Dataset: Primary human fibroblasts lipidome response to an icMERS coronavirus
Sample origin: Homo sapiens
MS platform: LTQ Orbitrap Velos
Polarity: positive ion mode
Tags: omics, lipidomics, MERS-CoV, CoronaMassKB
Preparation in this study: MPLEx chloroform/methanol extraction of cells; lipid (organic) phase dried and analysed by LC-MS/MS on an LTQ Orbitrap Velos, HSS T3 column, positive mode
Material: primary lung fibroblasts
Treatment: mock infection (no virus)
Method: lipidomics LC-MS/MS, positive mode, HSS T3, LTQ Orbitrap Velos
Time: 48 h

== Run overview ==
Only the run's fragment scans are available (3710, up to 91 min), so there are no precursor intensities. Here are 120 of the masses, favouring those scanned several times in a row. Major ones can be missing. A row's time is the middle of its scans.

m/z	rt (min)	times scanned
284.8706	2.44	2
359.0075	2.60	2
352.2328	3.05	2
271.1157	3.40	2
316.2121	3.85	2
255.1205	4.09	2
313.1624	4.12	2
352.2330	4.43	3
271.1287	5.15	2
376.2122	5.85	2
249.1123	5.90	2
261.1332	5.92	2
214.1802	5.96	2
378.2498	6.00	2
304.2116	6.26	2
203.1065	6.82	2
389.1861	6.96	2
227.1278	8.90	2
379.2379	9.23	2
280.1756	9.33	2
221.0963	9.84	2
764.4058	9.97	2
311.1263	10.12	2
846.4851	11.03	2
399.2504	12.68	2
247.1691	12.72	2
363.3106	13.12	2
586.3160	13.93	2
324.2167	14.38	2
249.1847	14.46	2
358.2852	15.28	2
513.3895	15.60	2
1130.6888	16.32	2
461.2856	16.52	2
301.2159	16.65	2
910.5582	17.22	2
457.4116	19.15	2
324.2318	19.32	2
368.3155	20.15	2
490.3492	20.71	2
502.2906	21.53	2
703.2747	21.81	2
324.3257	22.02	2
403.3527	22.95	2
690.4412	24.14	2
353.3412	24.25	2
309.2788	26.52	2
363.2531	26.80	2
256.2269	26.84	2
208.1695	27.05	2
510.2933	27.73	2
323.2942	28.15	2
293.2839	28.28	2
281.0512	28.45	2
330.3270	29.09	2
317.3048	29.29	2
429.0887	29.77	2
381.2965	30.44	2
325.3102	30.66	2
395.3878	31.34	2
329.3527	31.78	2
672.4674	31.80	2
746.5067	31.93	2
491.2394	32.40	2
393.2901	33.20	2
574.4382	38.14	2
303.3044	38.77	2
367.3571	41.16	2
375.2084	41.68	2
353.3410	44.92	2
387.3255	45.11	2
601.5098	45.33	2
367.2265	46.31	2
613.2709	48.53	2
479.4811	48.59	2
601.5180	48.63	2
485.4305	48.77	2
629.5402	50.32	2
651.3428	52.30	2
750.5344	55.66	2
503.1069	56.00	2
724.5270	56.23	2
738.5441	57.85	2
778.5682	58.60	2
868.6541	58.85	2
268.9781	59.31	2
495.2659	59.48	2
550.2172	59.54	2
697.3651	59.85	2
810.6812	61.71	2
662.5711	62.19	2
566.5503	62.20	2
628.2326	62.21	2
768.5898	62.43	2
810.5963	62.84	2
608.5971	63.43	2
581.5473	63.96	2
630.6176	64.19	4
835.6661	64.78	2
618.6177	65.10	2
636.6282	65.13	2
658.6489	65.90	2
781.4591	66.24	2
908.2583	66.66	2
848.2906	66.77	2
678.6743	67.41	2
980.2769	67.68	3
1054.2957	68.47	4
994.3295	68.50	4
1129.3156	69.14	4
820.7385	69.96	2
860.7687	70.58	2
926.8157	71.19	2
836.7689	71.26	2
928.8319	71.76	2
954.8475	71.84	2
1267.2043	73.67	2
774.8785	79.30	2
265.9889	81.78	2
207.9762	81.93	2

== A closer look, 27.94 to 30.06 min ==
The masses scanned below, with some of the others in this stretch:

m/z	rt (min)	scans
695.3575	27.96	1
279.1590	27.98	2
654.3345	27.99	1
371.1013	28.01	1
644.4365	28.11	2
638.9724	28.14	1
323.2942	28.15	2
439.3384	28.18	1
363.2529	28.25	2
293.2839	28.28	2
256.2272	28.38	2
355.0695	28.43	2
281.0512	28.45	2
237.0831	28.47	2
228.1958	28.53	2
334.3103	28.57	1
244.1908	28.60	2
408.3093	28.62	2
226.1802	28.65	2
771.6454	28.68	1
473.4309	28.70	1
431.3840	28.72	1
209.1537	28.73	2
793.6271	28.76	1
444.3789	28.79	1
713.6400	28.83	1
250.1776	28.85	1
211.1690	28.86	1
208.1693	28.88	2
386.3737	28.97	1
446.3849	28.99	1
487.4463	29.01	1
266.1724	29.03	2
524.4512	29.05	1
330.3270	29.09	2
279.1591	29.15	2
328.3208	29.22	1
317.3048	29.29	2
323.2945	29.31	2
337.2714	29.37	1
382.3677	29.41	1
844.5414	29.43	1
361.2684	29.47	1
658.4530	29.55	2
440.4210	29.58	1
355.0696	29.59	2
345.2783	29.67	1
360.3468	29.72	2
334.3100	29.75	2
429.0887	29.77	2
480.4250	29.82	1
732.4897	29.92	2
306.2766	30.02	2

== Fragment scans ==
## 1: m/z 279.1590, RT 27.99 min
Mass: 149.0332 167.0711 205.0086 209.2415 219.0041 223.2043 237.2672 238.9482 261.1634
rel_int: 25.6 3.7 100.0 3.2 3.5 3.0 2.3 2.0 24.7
Ion formula C16H23O4+; adduct and structure open. This scan alone may not settle the call. Much of the strong signal is not assigned to this ion.

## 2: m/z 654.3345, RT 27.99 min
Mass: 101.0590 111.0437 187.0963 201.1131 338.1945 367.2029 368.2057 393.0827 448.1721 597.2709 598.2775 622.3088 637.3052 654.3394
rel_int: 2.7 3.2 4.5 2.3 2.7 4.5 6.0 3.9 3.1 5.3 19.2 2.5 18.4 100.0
Precursor loses CH4O to 622.3088. By mass alone: 111.0437 C6H7O2+.

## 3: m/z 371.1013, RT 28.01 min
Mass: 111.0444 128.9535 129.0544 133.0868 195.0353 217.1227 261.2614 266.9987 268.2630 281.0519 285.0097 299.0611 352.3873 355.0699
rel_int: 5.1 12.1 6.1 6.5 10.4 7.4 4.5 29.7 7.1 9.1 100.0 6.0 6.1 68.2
By mass alone: 129.0544 C6H9O3+, 111.0444 C6H7O2+.

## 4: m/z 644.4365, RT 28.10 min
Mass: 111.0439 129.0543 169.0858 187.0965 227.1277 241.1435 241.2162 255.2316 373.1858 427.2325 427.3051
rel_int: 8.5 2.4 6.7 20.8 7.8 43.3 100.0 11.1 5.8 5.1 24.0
Ranked ion formulas (unconfirmed): C34H62NO10+, score 0.82. If right, neutral C34H58O10, [M+NH4]+. Assuming C34H62NO10+: assigned product ions: 427.3051 C24H43O6+, 427.2325 C22H35O8+, 373.1858 C18H29O8+, 255.2316 C16H31O2+, 241.2162 C15H29O2+, 241.1435 C13H21O4+, 227.1277 C12H19O4+, 187.0965 C9H15O4+, 169.0858 C9H13O3+, 111.0439 C6H7O2+.

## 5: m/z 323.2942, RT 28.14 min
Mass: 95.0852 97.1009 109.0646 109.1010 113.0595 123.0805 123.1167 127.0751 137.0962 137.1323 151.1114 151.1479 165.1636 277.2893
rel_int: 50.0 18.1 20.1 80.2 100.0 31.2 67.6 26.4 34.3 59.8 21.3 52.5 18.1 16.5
Ion C21H39O2+, likely [M+H]+ of C21H38O2; structure open. Estimated probability 0.81.
Chance of each structure for C21H38O2 [M+H]+: 3-Hexadecyl-5-methylfuran-2(5H)-one, CCCCCCCCCCCCCCCCC1=CC(C)OC1=O 0.16; none of these 0.84
Peak formulas, by exact mass: m/z 95.0852 C7H11+; m/z 97.1009 C7H13+; m/z 109.0646 C7H9O+; m/z 109.1010 C8H13+; m/z 113.0595 C6H9O2+; m/z 123.0805 C8H11O+; m/z 123.1167 C9H15+; m/z 127.0751 C7H11O2+; m/z 137.0962 C9H13O+; m/z 137.1323 C10H17+; m/z 151.1114 C10H15O+; m/z 151.1479 C11H19+; m/z 165.1636 C12H21+; m/z 277.2893 C20H37+ loss of CH2O2

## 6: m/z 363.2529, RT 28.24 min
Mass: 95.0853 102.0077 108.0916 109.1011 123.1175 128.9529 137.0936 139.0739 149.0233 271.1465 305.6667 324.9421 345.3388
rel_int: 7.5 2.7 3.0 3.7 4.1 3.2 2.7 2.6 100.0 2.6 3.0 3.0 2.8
Ion C22H35O4+, likely [M+H]+ of C22H34O4; structure open. Estimated probability 0.97.
Chance of each structure for C22H34O4 [M+H]+: Diheptyl phthalate, CCCCCCCOC(=O)c1ccccc1C(=O)OCCCCCCC 0.09; 2-tetradecoxycarbonylbenzoic acid, CCCCCCCCCCCCCCOC(=O)c1ccccc1C(=O)O 0.05; Diisoheptyl phthalate, CC(C)CCCCOC(=O)c1ccccc1C(=O)OCCCCC(C)C 0.04; none of these 0.82
Peak formulas, by exact mass: m/z 95.0853 C7H11+; m/z 123.1175 C9H15+; m/z 149.0233 C8H5O3+

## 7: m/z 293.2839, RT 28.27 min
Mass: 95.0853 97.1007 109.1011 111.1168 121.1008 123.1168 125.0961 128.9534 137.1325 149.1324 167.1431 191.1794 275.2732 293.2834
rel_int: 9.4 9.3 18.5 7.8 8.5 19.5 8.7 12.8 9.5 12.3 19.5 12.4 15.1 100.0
Ion formula C20H37O+; adduct and structure open. Estimated probability 1.00.
Peak formulas, by exact mass: m/z 95.0853 C7H11+; m/z 97.1007 C7H13+; m/z 109.1011 C8H13+; m/z 111.1168 C8H15+; m/z 121.1008 C9H13+; m/z 123.1168 C9H15+; m/z 125.0961 C8H13O+; m/z 137.1325 C10H17+; m/z 149.1324 C11H17+; m/z 167.1431 C11H19O+; m/z 191.1794 C14H23+; m/z 275.2732 C20H35+ loss of H2O; m/z 293.2834 precursor

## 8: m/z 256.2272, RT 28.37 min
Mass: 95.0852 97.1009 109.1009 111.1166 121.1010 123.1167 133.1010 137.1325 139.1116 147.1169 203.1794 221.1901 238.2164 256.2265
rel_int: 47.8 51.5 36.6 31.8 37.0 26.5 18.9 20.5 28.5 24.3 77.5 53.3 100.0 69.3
Ion formula C15H30NO2+; adduct and structure open. Estimated probability 0.99.
Peak formulas, by exact mass: m/z 95.0852 C7H11+; m/z 97.1009 C7H13+; m/z 109.1009 C8H13+; m/z 111.1166 C8H15+; m/z 121.1010 C9H13+; m/z 123.1167 C9H15+; m/z 133.1010 C10H13+; m/z 137.1325 C10H17+; m/z 139.1116 C9H15O+; m/z 203.1794 C15H23+ loss of 2 H2O + NH3; m/z 221.1901 C15H25O+ loss of H2O + NH3; m/z 238.2164 C15H28NO+ loss of H2O; m/z 256.2265 precursor

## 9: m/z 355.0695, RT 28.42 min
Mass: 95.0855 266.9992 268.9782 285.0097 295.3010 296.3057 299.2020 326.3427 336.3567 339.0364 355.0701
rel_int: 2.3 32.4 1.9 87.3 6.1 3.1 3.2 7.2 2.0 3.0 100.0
Likely siloxane background ion. Estimated probability 0.95.

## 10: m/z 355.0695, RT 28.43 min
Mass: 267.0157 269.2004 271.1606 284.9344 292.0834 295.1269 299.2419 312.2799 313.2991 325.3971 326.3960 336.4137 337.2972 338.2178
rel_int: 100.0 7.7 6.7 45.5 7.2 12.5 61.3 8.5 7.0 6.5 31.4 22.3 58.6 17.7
Likely siloxane background ion. This scan alone may not settle the call. Estimated probability 0.93.

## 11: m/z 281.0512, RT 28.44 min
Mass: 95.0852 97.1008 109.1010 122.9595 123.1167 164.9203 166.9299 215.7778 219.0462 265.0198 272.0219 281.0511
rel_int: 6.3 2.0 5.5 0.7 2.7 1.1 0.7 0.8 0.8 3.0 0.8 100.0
Unknown.

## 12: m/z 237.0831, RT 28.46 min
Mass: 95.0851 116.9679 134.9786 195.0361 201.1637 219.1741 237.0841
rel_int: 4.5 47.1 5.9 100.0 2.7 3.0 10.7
Likely inorganic or metal-containing ion. Estimated probability 0.93.

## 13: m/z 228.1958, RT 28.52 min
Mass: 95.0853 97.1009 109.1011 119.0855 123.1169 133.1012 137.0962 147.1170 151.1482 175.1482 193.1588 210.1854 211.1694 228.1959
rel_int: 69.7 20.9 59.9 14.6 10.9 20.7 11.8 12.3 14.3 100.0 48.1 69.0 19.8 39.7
Ion formula C13H26NO2+; adduct and structure open. Estimated probability 1.00.
Peak formulas, by exact mass: m/z 95.0853 C7H11+; m/z 97.1009 C7H13+; m/z 109.1011 C8H13+; m/z 119.0855 C9H11+; m/z 123.1169 C9H15+; m/z 133.1012 C10H13+; m/z 147.1170 C11H15+; m/z 151.1482 C11H19+ loss of C2H7NO2; m/z 175.1482 C13H19+ loss of 2 H2O + NH3; m/z 193.1588 C13H21O+ loss of H2O + NH3; m/z 210.1854 C13H24NO+ loss of H2O; m/z 211.1694 C13H23O2+ loss of NH3; m/z 228.1959 precursor

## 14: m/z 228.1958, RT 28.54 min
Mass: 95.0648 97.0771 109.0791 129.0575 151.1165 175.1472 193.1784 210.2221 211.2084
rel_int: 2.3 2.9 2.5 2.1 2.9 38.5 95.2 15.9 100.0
Ion formula C13H26NO2+; adduct and structure open. This scan alone may not settle the call. Much of the strong signal is not assigned to this ion.

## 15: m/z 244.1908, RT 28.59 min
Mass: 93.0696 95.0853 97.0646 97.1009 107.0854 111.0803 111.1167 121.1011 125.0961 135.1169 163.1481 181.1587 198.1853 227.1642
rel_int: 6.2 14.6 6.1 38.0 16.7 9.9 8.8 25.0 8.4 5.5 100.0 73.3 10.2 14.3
Ion formula C13H26NO3+; adduct and structure open. Estimated probability 1.00.
Peak formulas, by exact mass: m/z 93.0696 C7H9+; m/z 95.0853 C7H11+; m/z 97.0646 C6H9O+; m/z 97.1009 C7H13+; m/z 107.0854 C8H11+; m/z 111.0803 C7H11O+; m/z 111.1167 C8H15+; m/z 121.1011 C9H13+; m/z 125.0961 C8H13O+; m/z 135.1169 C10H15+; m/z 163.1481 C12H19+; m/z 181.1587 C12H21O+ loss of CH5NO2; m/z 198.1853 C12H24NO+ loss of CH2O2; m/z 227.1642 C13H23O3+ loss of NH3

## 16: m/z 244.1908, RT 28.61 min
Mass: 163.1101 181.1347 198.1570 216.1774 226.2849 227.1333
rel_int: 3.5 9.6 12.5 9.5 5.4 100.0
Best ion formula, uncertain: C13H26NO3+. This scan alone may not settle the call. Much of the strong signal is not assigned to this ion.

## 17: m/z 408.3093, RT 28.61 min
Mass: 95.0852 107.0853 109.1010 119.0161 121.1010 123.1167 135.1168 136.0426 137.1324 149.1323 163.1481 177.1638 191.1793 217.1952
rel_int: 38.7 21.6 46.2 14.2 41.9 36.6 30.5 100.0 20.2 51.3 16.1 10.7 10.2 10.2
By mass alone: 163.1481 C12H19+, 149.1323 C11H17+, 137.1324 C10H17+, 135.1168 C10H15+, 123.1167 C9H15+, 121.1010 C9H13+, 109.1010 C8H13+, 107.0853 C8H11+, 95.0852 C7H11+.

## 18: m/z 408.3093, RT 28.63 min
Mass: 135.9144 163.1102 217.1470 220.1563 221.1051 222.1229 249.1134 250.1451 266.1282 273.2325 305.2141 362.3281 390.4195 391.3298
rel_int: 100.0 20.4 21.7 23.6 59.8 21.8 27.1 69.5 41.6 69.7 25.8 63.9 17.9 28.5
Best ion formula, uncertain: C24H42NO4+. This scan alone may not settle the call.

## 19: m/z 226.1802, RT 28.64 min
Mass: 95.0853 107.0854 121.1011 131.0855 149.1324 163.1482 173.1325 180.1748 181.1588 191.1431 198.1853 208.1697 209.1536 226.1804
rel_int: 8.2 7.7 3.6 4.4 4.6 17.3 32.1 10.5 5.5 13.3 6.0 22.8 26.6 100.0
Ion formula C13H24NO2+; adduct and structure open. Estimated probability 1.00.
Peak formulas, by exact mass: m/z 95.0853 C7H11+; m/z 107.0854 C8H11+; m/z 121.1011 C9H13+; m/z 131.0855 C10H11+; m/z 149.1324 C11H17+ loss of C2H7NO2; m/z 163.1482 C12H19+ loss of CH5NO2; m/z 173.1325 C13H17+ loss of 2 H2O + NH3; m/z 180.1748 C12H22N+ loss of CH2O2; m/z 181.1588 C12H21O+ loss of CH3NO; m/z 191.1431 C13H19O+ loss of H2O + NH3; m/z 198.1853 C12H24NO+ loss of CO; m/z 208.1697 C13H22NO+ loss of H2O; m/z 209.1536 C13H21O2+ loss of NH3; m/z 226.1804 precursor

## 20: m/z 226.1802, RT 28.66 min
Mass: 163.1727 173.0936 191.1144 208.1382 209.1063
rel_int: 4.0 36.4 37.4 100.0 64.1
Ion formula C13H24NO2+; adduct and structure open. This scan alone may not settle the call. Much of the strong signal is not assigned to this ion.

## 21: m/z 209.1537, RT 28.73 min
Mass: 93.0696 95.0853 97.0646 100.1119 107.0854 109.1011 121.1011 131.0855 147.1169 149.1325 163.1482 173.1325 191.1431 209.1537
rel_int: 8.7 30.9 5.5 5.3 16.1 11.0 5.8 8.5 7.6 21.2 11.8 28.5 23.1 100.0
Ion formula C13H21O2+; adduct and structure open. Estimated probability 1.00.
Peak formulas, by exact mass: m/z 93.0696 C7H9+; m/z 95.0853 C7H11+; m/z 97.0646 C6H9O+; m/z 107.0854 C8H11+; m/z 109.1011 C8H13+; m/z 121.1011 C9H13+ loss of C4H8O2; m/z 131.0855 C10H11+; m/z 147.1169 C11H15+ loss of C2H6O2; m/z 149.1325 C11H17+ loss of C2H4O2; m/z 163.1482 C12H19+ loss of CH2O2; m/z 173.1325 C13H17+ loss of 2 H2O; m/z 191.1431 C13H19O+ loss of H2O; m/z 209.1537 precursor

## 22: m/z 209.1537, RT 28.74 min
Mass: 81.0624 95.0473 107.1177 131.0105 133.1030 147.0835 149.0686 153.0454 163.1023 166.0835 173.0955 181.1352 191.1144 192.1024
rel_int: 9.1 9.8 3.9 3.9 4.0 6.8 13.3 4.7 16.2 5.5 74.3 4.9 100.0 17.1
Ion formula C13H21O2+; adduct and structure open. This scan alone may not settle the call. Much of the strong signal is not assigned to this ion.

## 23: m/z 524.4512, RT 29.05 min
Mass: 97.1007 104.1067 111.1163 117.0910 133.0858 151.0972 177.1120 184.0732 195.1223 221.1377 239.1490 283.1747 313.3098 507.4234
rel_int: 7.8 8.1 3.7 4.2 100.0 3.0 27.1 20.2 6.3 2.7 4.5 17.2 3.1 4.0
Tentatively CCCCCCCCCCCCCCCCOCCOCCOCCOCCOCCOCCO or a related isomer (C28H58O7, [M+NH4]+). Estimated probability 0.52.
Chance of each structure for C28H58O7 [M+NH4]+: CCCCCCCCCCCCCCCCOCCOCCOCCOCCOCCOCCO 0.29; none of these 0.71
Peak formulas, by exact mass: m/z 97.1007 C7H13+; m/z 117.0910 C6H13O2+; m/z 195.1223 C8H19O5+; m/z 239.1490 C10H23O6+; m/z 283.1747 C12H27O7+; m/z 507.4234 C28H59O7+ loss of NH3

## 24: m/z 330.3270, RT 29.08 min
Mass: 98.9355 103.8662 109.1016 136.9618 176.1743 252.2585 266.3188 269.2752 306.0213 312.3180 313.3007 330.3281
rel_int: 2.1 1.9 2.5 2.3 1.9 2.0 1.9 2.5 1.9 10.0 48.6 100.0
Precursor loses NH3 to 313.3007. By mass alone: 109.1016 C8H13+.

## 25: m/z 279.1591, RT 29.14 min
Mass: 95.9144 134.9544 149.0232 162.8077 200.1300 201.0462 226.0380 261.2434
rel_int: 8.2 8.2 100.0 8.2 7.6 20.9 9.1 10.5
Ion C16H23O4+, likely [M+H]+ of C16H22O4; structure open. Estimated probability 0.77.
Chance of each structure for C16H22O4 [M+H]+: Diisobutyl phthalate, CC(C)COC(=O)c1ccccc1C(=O)OCC(C)C 0.18; Octyl hydrogen phthalate, CCCCCCCCOC(=O)c1ccccc1C(=O)O 0.05; Dibutyl phthalate, CCCCOC(=O)c1ccccc1C(=O)OCCCC 0.05; none of these 0.72
Peak formulas, by exact mass: m/z 149.0232 C8H5O3+

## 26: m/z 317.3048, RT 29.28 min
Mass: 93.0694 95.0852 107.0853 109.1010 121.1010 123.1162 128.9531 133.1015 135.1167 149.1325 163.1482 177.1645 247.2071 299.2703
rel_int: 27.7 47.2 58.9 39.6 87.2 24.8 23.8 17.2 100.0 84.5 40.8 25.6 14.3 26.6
A weak lead: MG O-16:0, C19H40O3, [M+H]+. Estimated probability 0.59.
Peak formulas, by exact mass: m/z 93.0694 C7H9+; m/z 95.0852 C7H11+; m/z 107.0853 C8H11+; m/z 109.1010 C8H13+; m/z 121.1010 C9H13+; m/z 123.1162 C9H15+; m/z 135.1167 C10H15+; m/z 149.1325 C11H17+; m/z 163.1482 C12H19+

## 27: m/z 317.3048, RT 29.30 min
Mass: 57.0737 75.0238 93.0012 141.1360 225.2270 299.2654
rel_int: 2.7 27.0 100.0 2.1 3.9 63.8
Ion formula C19H41O3+; adduct and structure open. This scan alone may not settle the call. Much of the strong signal is not assigned to this ion.

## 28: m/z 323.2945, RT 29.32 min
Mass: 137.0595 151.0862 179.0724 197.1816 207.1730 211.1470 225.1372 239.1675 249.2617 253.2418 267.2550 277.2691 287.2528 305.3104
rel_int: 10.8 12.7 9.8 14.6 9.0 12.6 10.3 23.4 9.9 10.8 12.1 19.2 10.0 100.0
Ion formula C21H39O2+; adduct and structure open. This scan alone may not settle the call. Much of the strong signal is not assigned to this ion.

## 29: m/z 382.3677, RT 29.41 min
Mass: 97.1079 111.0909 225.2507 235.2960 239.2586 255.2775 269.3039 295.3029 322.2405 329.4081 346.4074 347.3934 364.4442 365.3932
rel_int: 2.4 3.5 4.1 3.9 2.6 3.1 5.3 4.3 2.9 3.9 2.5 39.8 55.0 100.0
Best ion formula, uncertain: C24H48NO2+. Much of the strong signal is not assigned to this ion.

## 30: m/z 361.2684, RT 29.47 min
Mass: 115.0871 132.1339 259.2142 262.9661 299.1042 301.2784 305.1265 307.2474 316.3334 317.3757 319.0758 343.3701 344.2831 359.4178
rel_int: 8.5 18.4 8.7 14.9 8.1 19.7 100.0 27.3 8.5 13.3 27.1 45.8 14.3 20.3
By mass alone: 115.0871 C5H11N2O+.

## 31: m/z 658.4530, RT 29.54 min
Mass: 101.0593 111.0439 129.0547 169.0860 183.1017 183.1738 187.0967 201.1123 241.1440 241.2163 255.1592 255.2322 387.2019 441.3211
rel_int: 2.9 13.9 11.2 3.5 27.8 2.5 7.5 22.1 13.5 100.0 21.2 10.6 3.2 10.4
Ranked ion formulas (unconfirmed): C35H64NO10+, score 0.76. If right, neutral C35H60O10, [M+NH4]+. Assuming C35H64NO10+: fragment formulas: 441.3211 C25H45O6+, 255.2322 C16H31O2+, 255.1592 C14H23O4+, 241.2163 C15H29O2+, 241.1440 C13H21O4+, 201.1123 C10H17O4+, 187.0967 C9H15O4+, 183.1017 C10H15O3+, 129.0547 C6H9O3+, 111.0439 C6H7O2+.

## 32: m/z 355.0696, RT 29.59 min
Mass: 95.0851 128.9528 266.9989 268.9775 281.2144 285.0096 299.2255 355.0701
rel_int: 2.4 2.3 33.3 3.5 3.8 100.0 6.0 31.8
Likely siloxane background ion. Estimated probability 0.95.

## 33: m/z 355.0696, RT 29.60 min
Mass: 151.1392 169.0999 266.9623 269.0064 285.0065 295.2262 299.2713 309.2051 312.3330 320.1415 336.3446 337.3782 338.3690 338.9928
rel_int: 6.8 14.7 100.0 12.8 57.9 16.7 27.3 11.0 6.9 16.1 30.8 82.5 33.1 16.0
Likely siloxane background ion. This scan alone may not settle the call. Estimated probability 0.93.

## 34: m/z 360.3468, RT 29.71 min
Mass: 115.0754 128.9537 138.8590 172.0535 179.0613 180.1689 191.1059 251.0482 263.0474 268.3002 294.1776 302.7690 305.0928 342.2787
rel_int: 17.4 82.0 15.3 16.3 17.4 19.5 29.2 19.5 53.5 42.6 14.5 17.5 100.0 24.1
Best ion formula, uncertain: C21H46NO3+. This scan alone may not settle the call.

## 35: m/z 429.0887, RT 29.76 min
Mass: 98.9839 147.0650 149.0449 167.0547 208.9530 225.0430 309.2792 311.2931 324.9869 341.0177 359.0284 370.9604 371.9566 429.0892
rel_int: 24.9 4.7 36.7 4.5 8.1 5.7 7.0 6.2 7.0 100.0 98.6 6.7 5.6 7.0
Likely siloxane background ion. Estimated probability 0.95.

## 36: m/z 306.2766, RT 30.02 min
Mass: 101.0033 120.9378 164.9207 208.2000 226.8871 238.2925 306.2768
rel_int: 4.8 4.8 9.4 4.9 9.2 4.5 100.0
Best ion formula, uncertain: C18H37NNaO+. Another ion of the same compound would help confirm this.

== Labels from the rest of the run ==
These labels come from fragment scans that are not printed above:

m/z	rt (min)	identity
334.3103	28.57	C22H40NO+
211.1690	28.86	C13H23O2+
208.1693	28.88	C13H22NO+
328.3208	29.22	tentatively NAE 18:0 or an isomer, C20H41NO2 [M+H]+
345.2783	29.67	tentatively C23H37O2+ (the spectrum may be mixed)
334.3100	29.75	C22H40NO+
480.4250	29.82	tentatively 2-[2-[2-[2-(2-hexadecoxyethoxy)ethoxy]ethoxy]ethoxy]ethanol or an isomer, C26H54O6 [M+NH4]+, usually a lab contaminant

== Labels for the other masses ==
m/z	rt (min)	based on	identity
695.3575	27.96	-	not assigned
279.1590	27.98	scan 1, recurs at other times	probably C16H23O4+ (the spectrum may be mixed) (perhaps background, or a peak's tail)
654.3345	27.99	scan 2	not assigned
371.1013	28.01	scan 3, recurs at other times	not assigned (perhaps background, or a peak's tail)
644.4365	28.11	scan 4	not assigned
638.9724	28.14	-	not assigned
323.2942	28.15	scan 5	probably C21H38O2 [M+H]+
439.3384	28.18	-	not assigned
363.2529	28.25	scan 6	probably C22H34O4 [M+H]+
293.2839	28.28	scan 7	C20H37O+
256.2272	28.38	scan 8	C15H30NO2+
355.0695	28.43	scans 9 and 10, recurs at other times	probably a siloxane background ion (perhaps background, or a peak's tail)
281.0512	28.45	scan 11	not assigned
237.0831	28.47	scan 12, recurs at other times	probably an inorganic or metal-containing ion (perhaps background, or a peak's tail)
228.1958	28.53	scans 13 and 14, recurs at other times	C13H26NO2+ (perhaps background, or a peak's tail)
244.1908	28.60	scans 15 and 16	C13H26NO3+
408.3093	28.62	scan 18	tentatively C24H42NO4+
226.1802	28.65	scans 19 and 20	C13H24NO2+
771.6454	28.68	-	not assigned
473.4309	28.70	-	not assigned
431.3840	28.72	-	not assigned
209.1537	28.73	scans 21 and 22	C13H21O2+
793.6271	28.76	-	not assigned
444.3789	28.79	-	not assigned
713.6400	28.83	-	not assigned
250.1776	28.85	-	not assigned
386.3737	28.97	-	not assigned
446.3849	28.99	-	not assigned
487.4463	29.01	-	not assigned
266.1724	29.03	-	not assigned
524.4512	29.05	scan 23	tentatively CCCCCCCCCCCCCCCCOCCOCCOCCOCCOCCOCCO or an isomer, C28H58O7 [M+NH4]+, usually a lab contaminant
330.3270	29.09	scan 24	not assigned
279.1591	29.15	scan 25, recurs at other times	probably C16H22O4 [M+H]+ (perhaps background, or a peak's tail)
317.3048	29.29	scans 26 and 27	tentatively MG O-16:0, C19H40O3 [M+H]+
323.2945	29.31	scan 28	probably C21H39O2+ (the spectrum may be mixed)
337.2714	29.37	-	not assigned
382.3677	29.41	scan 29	tentatively C24H48NO2+ (the spectrum may be mixed)
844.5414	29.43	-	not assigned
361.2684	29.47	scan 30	not assigned
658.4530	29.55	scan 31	not assigned
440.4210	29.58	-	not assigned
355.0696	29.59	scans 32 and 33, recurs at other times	probably a siloxane background ion (perhaps background, or a peak's tail)
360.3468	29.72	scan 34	tentatively C21H46NO3+
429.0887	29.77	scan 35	probably a siloxane background ion
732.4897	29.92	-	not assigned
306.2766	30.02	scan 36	tentatively C18H37NNaO+